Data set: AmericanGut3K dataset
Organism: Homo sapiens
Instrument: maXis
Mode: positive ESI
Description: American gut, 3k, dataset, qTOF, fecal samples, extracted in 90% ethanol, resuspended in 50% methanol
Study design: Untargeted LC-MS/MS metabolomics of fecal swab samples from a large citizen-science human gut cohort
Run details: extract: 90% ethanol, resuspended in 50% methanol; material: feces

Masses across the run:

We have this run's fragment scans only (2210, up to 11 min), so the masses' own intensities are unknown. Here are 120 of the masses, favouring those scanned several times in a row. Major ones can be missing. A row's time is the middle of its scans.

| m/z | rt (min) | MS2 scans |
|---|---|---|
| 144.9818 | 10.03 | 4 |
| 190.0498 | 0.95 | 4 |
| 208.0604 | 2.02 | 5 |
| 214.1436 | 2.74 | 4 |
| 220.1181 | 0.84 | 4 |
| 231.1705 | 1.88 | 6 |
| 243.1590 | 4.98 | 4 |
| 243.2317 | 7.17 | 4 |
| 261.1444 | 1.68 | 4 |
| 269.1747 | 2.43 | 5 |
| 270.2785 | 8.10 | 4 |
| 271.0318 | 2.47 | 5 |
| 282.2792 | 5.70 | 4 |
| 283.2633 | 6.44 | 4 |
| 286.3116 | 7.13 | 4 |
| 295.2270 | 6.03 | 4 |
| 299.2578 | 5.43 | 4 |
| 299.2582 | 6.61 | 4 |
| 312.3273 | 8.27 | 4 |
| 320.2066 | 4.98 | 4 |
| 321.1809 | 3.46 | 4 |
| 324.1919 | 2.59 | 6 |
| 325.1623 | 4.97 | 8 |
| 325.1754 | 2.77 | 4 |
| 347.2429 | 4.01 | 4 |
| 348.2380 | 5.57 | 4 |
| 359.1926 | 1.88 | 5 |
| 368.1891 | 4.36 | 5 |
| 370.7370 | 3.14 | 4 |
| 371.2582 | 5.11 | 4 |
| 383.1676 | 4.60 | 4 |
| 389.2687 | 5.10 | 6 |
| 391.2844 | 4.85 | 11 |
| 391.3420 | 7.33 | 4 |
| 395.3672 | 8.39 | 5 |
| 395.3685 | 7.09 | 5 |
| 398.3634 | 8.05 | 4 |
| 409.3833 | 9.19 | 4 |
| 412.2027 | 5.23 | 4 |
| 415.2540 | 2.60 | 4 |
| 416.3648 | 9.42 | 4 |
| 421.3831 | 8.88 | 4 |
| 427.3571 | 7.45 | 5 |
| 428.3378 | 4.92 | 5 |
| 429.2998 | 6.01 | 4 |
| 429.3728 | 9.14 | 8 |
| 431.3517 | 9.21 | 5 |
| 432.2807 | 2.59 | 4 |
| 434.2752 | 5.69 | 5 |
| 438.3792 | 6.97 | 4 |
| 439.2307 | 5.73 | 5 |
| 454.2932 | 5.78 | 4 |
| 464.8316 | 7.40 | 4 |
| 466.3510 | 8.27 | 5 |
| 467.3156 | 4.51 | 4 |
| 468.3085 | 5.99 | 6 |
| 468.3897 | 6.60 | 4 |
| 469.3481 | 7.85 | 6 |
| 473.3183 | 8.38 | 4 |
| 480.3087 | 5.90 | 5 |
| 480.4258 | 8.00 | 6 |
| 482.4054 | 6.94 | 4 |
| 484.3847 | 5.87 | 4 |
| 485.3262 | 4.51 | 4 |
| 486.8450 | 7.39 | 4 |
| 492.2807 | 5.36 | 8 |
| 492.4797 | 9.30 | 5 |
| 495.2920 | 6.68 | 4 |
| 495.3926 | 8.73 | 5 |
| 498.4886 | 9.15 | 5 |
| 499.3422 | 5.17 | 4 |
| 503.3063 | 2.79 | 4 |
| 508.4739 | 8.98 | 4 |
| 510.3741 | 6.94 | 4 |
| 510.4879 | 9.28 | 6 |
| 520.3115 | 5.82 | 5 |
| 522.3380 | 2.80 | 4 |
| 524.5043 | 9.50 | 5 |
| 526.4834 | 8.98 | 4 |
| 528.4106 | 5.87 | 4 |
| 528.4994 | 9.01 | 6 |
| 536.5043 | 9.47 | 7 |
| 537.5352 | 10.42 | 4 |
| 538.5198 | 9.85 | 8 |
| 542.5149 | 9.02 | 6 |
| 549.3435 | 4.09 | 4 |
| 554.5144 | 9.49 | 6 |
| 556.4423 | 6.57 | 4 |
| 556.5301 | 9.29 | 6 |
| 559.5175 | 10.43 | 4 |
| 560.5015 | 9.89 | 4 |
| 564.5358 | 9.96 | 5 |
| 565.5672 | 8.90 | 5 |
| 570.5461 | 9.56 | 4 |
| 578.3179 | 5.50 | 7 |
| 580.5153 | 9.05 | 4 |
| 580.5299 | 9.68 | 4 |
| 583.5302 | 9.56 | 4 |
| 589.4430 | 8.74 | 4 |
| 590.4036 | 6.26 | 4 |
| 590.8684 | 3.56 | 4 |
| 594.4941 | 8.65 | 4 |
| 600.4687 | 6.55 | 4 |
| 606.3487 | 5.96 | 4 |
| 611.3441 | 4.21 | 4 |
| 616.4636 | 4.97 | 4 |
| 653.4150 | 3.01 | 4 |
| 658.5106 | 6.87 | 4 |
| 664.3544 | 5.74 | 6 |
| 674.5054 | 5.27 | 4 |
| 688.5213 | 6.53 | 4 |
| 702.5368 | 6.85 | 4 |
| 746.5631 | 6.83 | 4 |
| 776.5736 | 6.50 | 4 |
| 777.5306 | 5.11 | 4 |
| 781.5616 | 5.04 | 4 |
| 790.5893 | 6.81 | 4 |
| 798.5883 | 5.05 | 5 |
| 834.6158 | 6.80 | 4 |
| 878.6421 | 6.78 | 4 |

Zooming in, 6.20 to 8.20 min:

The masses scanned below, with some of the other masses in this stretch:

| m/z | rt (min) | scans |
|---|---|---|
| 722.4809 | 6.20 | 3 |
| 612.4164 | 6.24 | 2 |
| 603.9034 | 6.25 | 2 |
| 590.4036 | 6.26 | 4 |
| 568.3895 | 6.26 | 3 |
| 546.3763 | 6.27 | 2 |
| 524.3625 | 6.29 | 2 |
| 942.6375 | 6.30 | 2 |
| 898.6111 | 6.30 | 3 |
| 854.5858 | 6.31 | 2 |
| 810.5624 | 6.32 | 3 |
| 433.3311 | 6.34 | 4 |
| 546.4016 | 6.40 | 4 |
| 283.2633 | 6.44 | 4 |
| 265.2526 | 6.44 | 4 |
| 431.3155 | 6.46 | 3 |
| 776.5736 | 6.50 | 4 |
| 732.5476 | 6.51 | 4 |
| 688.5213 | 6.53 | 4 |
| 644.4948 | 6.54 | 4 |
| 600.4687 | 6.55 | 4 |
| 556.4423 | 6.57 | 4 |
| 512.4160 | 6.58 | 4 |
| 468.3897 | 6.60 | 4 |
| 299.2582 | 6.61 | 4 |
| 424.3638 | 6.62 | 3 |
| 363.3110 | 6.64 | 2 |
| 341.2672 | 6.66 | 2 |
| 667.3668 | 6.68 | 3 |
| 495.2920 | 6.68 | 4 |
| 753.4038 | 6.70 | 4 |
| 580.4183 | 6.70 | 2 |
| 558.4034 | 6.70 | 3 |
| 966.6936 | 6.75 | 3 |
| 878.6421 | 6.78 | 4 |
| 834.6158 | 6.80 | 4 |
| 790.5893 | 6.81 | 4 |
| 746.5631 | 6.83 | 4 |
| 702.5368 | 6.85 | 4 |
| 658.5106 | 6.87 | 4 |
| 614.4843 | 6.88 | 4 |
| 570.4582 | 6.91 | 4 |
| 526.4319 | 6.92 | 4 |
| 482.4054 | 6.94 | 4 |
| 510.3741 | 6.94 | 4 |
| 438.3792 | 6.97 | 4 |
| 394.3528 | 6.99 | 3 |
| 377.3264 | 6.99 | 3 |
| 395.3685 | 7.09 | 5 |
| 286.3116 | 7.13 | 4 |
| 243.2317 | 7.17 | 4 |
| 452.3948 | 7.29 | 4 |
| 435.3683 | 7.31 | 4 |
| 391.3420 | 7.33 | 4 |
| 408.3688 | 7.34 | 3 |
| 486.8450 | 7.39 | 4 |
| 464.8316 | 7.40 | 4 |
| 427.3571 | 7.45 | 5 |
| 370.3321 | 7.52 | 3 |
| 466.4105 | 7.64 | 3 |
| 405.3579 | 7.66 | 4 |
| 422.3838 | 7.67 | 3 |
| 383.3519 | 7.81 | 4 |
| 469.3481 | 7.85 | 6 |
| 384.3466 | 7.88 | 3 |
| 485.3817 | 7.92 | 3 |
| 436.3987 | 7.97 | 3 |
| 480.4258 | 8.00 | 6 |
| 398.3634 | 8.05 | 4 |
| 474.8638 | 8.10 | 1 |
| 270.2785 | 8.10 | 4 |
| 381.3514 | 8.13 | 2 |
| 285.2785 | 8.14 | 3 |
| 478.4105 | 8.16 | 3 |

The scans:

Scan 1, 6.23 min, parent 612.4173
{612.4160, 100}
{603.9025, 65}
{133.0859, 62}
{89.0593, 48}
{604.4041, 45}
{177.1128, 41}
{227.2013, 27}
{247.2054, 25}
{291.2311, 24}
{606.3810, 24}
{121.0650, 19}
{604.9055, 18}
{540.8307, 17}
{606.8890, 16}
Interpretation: Fragments with one fitting formula: 133.0859 C6H13O3+, 121.0650 C8H9O+, 89.0593 C4H9O2+. Possible markers: 133.0859 (polyethylene glycol unit), 89.0593 (polyethylene glycol unit). No confident formula. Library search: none.

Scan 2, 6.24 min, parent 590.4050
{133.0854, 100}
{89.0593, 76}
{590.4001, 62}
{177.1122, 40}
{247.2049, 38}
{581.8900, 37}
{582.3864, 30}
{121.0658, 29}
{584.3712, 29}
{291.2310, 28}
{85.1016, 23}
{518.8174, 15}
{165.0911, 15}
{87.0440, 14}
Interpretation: Formula candidates: C34H56NO7+, score 0.53. Assuming C34H56NO7+: fragments: 291.2310 C19H31O2+, 247.2049 C17H27O+, 165.0911 C10H13O2+, 87.0440 C4H7O2+, 85.1016 C6H13+. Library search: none.

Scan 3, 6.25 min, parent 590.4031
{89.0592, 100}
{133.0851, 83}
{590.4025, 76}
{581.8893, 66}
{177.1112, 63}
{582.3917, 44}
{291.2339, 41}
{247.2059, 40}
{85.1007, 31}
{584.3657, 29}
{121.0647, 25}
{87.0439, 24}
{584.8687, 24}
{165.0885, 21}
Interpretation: Fragments with one fitting formula: 133.0851 C6H13O3+, 121.0647 C8H9O+, 89.0592 C4H9O2+, 87.0439 C4H7O2+, 85.1007 C6H13+. Possible markers: 133.0851 (polyethylene glycol unit), 89.0592 (polyethylene glycol unit). No confident formula. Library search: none.

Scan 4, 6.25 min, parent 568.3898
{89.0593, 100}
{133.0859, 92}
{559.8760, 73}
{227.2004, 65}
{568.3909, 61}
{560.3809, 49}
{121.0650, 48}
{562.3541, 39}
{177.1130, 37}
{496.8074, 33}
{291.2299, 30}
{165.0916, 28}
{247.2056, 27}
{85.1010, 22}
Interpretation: Fragments with one fitting formula: 133.0859 C6H13O3+, 121.0650 C8H9O+, 89.0593 C4H9O2+, 85.1010 C6H13+. Possible markers: 133.0859 (polyethylene glycol unit), 89.0593 (polyethylene glycol unit). No confident formula. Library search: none.

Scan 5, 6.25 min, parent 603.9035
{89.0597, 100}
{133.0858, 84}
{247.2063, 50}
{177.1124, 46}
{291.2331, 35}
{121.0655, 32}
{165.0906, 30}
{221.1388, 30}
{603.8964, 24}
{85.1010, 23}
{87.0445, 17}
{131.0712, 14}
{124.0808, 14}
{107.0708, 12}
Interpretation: Fragments with one fitting formula: 165.0906 C10H13O2+, 133.0858 C6H13O3+, 89.0597 C4H9O2+, 85.1010 C6H13+. Possible markers: 133.0858 (polyethylene glycol unit), 89.0597 (polyethylene glycol unit). No confident formula. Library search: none.

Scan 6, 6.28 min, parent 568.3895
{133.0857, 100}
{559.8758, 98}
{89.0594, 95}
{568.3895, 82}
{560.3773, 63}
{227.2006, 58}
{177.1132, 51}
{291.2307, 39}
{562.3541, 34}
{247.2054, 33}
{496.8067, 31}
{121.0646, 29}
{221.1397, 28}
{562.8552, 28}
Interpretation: Fragments with one fitting formula: 133.0857 C6H13O3+, 121.0646 C8H9O+, 89.0594 C4H9O2+. Possible markers: 133.0857 (polyethylene glycol unit), 89.0594 (polyethylene glycol unit). No confident formula. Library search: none.

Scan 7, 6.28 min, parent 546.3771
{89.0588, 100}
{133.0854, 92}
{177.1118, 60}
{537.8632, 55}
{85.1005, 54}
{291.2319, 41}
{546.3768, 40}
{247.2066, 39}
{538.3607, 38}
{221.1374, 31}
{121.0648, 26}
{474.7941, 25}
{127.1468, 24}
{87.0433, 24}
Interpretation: Ion formula probably C26H57ClNO8+. The call may need more than this one scan.
Ranked candidates for C26H53ClO8 [M+NH4]+:
CCCCCCCCCCOCCOCCOCCOCCOCCOCCOCCOCCCl (0.27)
something else (0.73)
Fragment ions:
546.3768 = C26H57ClNO8+ precursor
291.2319 = C19H31O2+
221.1374 = C10H21O5+
177.1118 = C8H17O4+
133.0854 = C6H13O3+
121.0648 = C8H9O+
89.0588 = C4H9O2+
87.0433 = C4H7O2+
85.1005 = C6H13+

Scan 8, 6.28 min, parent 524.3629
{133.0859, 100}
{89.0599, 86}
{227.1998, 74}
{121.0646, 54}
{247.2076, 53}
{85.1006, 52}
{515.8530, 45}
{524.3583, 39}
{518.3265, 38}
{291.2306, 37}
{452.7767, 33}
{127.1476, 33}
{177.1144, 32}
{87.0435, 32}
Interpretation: Fragments with one fitting formula: 133.0859 C6H13O3+, 127.1476 C9H19+, 121.0646 C8H9O+, 89.0599 C4H9O2+, 87.0435 C4H7O2+, 85.1006 C6H13+. Possible markers: 133.0859 (polyethylene glycol unit), 89.0599 (polyethylene glycol unit). No confident formula. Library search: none.

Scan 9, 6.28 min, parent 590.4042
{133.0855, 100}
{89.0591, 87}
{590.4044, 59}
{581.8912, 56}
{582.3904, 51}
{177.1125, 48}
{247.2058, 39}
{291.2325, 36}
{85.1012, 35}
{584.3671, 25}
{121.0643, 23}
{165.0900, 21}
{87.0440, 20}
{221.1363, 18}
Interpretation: Ion formula probably C34H56NO7+. The call may need more than this one scan.
Fragment ions:
590.4044 = C34H56NO7+ precursor
247.2058 = C17H27O+
165.0900 = C10H13O2+
121.0643 = C8H9O+
87.0440 = C4H7O2+
85.1012 = C6H13+

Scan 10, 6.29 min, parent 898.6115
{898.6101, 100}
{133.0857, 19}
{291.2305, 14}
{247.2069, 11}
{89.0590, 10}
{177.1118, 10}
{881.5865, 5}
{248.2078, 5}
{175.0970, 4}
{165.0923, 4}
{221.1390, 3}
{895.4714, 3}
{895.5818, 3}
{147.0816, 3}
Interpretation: [M+NH4]+ of C45H84O16; best candidate, uncertain: CCCCCCCCCc1ccc(OCCOCCOCCOCCOCCOCCOCCOCCOCCOCCOCCOCCOCCOCCOCCO)cc1. This scan alone may not settle the call.
Ranked candidates for C45H84O16 [M+NH4]+:
CCCCCCCCCc1ccc(OCCOCCOCCOCCOCCOCCOCCOCCOCCOCCOCCOCCOCCOCCOCCO)cc1 (0.62)
something else (0.38)
Fragment ions:
898.6101 = C45H88NO16+ precursor
291.2305 = C19H31O2+
177.1118 = C8H17O4+
175.0970 = C8H15O4+
133.0857 = C6H13O3+
89.0590 = C4H9O2+

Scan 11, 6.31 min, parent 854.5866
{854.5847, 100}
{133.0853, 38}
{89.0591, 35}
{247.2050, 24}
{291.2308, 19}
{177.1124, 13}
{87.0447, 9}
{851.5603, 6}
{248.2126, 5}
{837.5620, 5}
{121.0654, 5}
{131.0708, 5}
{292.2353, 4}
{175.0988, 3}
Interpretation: Tentatively CCCCCCCCCc1ccc(OCCOCCOCCOCCOCCOCCOCCOCCOCCOCCOCCOCCOCCOCCO)cc1 or a related isomer (C43H80O15, [M+NH4]+).
Ranked candidates for C43H80O15 [M+NH4]+:
CCCCCCCCCc1ccc(OCCOCCOCCOCCOCCOCCOCCOCCOCCOCCOCCOCCOCCOCCO)cc1 (0.41)
CCCCCCC(C)(C)c1ccc(OCCOCCOCCOCCOCCOCCOCCOCCOCCOCCOCCOCCOCCOCCO)cc1 (0.19)
something else (0.40)
Fragment ions:
854.5847 = C43H84NO15+ precursor
291.2308 = C19H31O2+
248.2126 = C17H28O+•
247.2050 = C17H27O+
177.1124 = C8H17O4+
133.0853 = C6H13O3+
131.0708 = C6H11O3+
121.0654 = C8H9O+
89.0591 = C4H9O2+
87.0447 = C4H7O2+

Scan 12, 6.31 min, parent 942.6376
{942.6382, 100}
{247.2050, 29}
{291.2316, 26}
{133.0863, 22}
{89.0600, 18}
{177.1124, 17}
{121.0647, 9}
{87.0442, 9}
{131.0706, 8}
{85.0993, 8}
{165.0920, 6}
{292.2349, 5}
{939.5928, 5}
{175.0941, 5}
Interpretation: Fragments with one fitting formula: 121.0647 C8H9O+, 89.0600 C4H9O2+, 87.0442 C4H7O2+. Possible markers: 89.0600 (polyethylene glycol unit). No confident formula. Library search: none.

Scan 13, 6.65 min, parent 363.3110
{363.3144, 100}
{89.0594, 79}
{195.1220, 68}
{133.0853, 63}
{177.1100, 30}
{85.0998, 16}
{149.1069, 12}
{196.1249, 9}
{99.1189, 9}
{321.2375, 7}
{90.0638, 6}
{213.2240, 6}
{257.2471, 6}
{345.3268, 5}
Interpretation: Formula candidates: C20H43O5+, score 0.62. If right, neutral C20H42O5, [M+H]+. Assuming C20H43O5+: assigned ions: 257.2471 C16H33O2+, 195.1220 C8H19O5+. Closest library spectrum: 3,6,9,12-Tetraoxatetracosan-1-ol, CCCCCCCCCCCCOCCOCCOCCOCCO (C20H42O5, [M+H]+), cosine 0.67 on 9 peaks; too weak to name it.

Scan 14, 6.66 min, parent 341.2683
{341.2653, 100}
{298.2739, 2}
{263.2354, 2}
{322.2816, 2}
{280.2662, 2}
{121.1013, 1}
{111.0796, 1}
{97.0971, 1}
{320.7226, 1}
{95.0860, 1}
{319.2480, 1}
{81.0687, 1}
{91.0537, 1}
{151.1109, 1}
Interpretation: Fragments with one fitting formula: 151.1109 C10H15O+, 121.1013 C9H13+, 111.0796 C7H11O+, 91.0537 C7H7+. Possible markers: 91.0537 (benzyl or tropylium). No confident formula. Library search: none.

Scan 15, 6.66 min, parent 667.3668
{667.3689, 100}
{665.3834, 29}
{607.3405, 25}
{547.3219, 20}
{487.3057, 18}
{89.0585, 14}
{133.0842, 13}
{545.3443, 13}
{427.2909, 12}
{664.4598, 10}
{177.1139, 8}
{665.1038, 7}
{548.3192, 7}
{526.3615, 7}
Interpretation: No confident formula. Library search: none.

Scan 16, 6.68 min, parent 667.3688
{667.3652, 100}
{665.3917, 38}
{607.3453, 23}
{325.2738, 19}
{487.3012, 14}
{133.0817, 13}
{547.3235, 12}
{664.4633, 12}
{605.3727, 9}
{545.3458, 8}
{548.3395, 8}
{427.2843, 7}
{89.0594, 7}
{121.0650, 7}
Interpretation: Mass differences fit C2H4O2 to 607.3453. Fragments with one fitting formula: 89.0594 C4H9O2+. Possible markers: 89.0594 (polyethylene glycol unit). No confident formula. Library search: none.

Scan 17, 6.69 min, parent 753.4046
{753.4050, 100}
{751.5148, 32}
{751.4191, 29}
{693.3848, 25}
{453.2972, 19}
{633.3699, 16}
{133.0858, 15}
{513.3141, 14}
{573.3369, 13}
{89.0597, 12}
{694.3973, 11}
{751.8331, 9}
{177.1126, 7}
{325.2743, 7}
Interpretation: Fragments with one fitting formula: 133.0858 C6H13O3+, 89.0597 C4H9O2+. Possible markers: 133.0858 (polyethylene glycol unit), 89.0597 (polyethylene glycol unit). No confident formula. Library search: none.

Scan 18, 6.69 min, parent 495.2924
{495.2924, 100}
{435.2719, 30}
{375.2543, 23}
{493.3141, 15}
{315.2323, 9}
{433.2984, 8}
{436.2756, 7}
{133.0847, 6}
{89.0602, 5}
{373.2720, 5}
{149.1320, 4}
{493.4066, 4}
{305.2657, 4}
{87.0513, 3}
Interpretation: Ion formula probably C25H44NaO8+.

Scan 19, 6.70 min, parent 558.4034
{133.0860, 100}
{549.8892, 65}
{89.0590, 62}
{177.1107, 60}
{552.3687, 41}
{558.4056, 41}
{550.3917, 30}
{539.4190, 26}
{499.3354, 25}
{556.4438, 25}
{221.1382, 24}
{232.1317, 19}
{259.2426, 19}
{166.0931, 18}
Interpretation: Fragments with one fitting formula: 133.0860 C6H13O3+, 89.0590 C4H9O2+. Possible markers: 133.0860 (polyethylene glycol unit), 89.0590 (polyethylene glycol unit). No confident formula. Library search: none.

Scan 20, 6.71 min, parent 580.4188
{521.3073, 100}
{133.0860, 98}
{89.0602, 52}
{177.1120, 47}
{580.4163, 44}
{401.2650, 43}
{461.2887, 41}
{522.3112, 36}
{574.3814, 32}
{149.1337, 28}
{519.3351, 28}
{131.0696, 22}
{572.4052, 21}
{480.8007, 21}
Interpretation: Fragments with one fitting formula: 133.0860 C6H13O3+, 131.0696 C6H11O3+. Possible markers: 133.0860 (polyethylene glycol unit). No confident formula. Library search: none.

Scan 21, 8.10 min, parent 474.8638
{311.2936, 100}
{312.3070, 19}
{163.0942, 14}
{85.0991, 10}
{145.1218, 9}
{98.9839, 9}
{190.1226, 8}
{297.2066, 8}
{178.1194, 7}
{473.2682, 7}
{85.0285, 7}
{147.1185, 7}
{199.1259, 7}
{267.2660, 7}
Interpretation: Fragments with one fitting formula: 145.1218 C8H17O2+, 85.0285 C4H5O2+. No confident formula. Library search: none.

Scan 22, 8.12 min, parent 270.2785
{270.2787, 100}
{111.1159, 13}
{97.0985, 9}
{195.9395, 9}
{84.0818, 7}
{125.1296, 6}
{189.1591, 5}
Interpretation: Ion formula probably C17H36NO+.

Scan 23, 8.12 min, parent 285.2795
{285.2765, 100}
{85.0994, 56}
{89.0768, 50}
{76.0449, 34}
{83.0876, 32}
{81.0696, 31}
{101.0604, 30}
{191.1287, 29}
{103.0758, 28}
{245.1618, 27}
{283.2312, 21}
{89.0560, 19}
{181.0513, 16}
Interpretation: The ion is C18H37O2+. This scan alone may not settle the call.

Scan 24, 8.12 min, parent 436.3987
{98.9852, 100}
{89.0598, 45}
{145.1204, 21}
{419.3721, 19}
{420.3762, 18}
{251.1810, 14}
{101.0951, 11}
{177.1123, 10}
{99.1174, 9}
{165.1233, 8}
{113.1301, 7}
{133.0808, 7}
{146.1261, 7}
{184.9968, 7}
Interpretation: Ion formula probably C24H54NO5+. This scan alone may not settle the call. Some main peaks are unassigned, so the spectrum may be mixed.

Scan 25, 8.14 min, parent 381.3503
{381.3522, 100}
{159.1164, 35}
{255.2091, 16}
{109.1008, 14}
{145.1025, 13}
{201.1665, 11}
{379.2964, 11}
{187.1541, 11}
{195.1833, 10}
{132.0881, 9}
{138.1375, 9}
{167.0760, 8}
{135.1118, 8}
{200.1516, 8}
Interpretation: Ion formula probably C28H45+. This scan alone may not settle the call.

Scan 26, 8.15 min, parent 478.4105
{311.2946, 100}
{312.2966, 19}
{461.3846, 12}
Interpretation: The ion is C26H56NO6+. Some main peaks are unassigned, so the spectrum may be mixed.

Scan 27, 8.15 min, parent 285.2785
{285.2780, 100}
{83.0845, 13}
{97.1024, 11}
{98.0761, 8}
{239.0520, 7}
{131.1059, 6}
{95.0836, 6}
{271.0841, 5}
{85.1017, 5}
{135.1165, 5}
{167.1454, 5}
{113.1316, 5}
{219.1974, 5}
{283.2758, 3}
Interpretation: C18H37O2+; most likely C18H36O2 as [M+H]+. No structure assigned.

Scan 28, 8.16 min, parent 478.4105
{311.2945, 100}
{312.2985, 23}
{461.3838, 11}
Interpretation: The ion is C26H56NO6+. Some main peaks are unassigned, so the spectrum may be mixed.

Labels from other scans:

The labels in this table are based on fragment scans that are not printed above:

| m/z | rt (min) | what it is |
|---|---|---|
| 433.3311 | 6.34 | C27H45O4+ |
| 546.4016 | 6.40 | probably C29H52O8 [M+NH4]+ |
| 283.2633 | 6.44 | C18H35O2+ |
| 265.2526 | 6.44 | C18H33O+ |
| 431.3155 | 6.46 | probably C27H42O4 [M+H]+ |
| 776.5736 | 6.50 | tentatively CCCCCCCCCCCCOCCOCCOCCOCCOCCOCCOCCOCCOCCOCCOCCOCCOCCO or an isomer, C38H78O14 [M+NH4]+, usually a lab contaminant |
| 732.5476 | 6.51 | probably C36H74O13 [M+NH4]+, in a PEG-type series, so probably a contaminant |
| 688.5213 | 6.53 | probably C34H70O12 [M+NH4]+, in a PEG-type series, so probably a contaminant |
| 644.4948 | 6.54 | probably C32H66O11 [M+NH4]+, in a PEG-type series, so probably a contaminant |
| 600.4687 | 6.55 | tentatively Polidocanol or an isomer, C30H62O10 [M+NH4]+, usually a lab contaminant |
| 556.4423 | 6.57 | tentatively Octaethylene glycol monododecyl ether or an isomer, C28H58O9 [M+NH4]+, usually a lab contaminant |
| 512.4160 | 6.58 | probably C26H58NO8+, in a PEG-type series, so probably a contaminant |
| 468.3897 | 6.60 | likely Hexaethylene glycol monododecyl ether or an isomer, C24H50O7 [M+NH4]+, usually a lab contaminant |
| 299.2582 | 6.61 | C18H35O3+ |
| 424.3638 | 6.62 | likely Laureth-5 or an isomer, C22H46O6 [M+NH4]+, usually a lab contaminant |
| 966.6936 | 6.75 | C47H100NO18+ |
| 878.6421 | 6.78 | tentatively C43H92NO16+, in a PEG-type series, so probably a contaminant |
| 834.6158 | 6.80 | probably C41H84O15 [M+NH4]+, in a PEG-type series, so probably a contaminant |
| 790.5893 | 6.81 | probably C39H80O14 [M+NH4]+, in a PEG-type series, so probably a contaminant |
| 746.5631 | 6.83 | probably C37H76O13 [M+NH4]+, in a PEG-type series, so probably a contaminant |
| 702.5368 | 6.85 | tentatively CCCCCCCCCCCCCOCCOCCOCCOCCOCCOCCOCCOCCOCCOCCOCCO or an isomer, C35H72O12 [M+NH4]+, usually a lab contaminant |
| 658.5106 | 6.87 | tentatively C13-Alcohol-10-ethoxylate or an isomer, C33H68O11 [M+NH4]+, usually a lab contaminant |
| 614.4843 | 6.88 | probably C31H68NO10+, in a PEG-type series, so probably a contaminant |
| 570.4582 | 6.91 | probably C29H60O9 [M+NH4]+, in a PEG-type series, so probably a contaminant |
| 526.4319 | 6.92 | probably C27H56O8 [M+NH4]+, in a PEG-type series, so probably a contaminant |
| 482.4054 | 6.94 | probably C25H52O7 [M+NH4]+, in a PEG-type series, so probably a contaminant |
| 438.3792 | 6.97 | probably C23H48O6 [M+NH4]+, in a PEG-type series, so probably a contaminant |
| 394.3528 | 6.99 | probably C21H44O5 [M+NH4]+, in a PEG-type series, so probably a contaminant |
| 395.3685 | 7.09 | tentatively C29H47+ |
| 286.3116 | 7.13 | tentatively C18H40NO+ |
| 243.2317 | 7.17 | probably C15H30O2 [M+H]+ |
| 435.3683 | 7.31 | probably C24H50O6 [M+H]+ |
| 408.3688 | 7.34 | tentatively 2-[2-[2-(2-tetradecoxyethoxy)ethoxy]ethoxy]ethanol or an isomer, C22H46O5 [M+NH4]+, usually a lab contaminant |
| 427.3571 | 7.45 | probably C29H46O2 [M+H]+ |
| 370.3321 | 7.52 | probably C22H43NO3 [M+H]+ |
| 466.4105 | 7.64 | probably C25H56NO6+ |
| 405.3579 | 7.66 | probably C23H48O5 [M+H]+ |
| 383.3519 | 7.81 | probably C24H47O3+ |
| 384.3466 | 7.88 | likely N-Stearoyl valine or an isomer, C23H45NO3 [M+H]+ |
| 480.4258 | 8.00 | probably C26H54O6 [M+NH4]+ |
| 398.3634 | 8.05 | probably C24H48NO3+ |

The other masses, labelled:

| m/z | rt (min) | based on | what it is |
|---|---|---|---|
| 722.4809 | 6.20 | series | probably a PEG-type polymer or detergent, in a series with steps of C2H4O |
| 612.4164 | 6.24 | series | probably a PEG-type polymer or detergent, in a series with steps of C2H4O |
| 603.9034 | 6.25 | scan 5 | unknown |
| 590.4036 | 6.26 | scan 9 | tentatively C34H56NO7+, in a PEG-type series, so probably a contaminant |
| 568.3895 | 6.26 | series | probably a PEG-type polymer or detergent, in a series with steps of C2H4O |
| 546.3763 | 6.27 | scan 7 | tentatively C26H57ClNO8+, in a PEG-type series, so probably a contaminant |
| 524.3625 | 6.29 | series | probably a PEG-type polymer or detergent, in a series with steps of C2H4O |
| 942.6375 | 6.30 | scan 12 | unknown |
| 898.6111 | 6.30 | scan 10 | tentatively CCCCCCCCCc1ccc(OCCOCCOCCOCCOCCOCCOCCOCCOCCOCCOCCOCCOCCOCCOCCO)cc1, C45H84O16 [M+NH4]+, usually a lab contaminant |
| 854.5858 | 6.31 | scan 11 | tentatively CCCCCCCCCc1ccc(OCCOCCOCCOCCOCCOCCOCCOCCOCCOCCOCCOCCOCCOCCO)cc1 or an isomer, C43H80O15 [M+NH4]+, usually a lab contaminant |
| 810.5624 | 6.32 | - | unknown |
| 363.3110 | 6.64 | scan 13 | unknown |
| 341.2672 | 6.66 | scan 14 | unknown |
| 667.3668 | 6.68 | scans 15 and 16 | unknown |
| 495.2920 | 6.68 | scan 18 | tentatively C25H44NaO8+ |
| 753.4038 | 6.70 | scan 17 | unknown |
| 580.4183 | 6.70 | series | probably a PEG-type polymer or detergent, in a series with steps of C2H4O |
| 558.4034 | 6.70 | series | probably a PEG-type polymer or detergent, in a series with steps of C2H4O |
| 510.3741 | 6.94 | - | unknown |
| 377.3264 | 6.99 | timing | probably [M+H]+ of the molecule that gives 394.3528 (C21H44O5), in a PEG-type series, so probably a contaminant |
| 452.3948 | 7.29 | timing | probably [M+NH4]+ of the molecule that gives 435.3683 (C24H50O6) |
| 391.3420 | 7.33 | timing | probably [M+H]+ of the molecule that gives 408.3688 (C22H46O5), usually a lab contaminant |
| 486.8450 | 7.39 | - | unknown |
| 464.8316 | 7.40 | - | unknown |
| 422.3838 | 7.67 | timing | probably [M+NH4]+ of the molecule that gives 405.3579 (C23H48O5) |
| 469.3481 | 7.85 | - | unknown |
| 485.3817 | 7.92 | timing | probably [M+Na]+ of the molecule that gives 480.4258 (C26H54O6) |
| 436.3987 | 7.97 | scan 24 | tentatively C24H54NO5+ (the spectrum may be mixed) |
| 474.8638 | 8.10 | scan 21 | unknown |
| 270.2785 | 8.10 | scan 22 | tentatively C17H36NO+ |
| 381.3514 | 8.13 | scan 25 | tentatively C28H45+ |
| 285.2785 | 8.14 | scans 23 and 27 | probably C18H36O2 [M+H]+ |
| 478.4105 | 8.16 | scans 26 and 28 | probably C26H56NO6+ (the spectrum may be mixed) |

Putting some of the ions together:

- At 6.99 min, 2 masses probably come from one molecule, C21H44O5, in a PEG-type series, so probably a contaminant: 394.3528 [M+NH4]+ and 377.3264 [M+H]+.
- At 7.31 min, 2 masses probably come from one molecule, C24H50O6: 435.3683 [M+H]+ and 452.3948 [M+NH4]+.
- At 7.34 min, 2 masses probably come from one molecule, tentatively 2-[2-[2-(2-tetradecoxyethoxy)ethoxy]ethoxy]ethanol or an isomer (C22H46O5), usually a lab contaminant: 408.3688 [M+NH4]+ and 391.3420 [M+H]+.
- At 7.66 min, 2 masses probably come from one molecule, C23H48O5: 405.3579 [M+H]+ and 422.3838 [M+NH4]+.
- At 8.00 min, 2 masses probably come from one molecule, C26H54O6: 480.4258 [M+NH4]+ and 485.3817 [M+Na]+.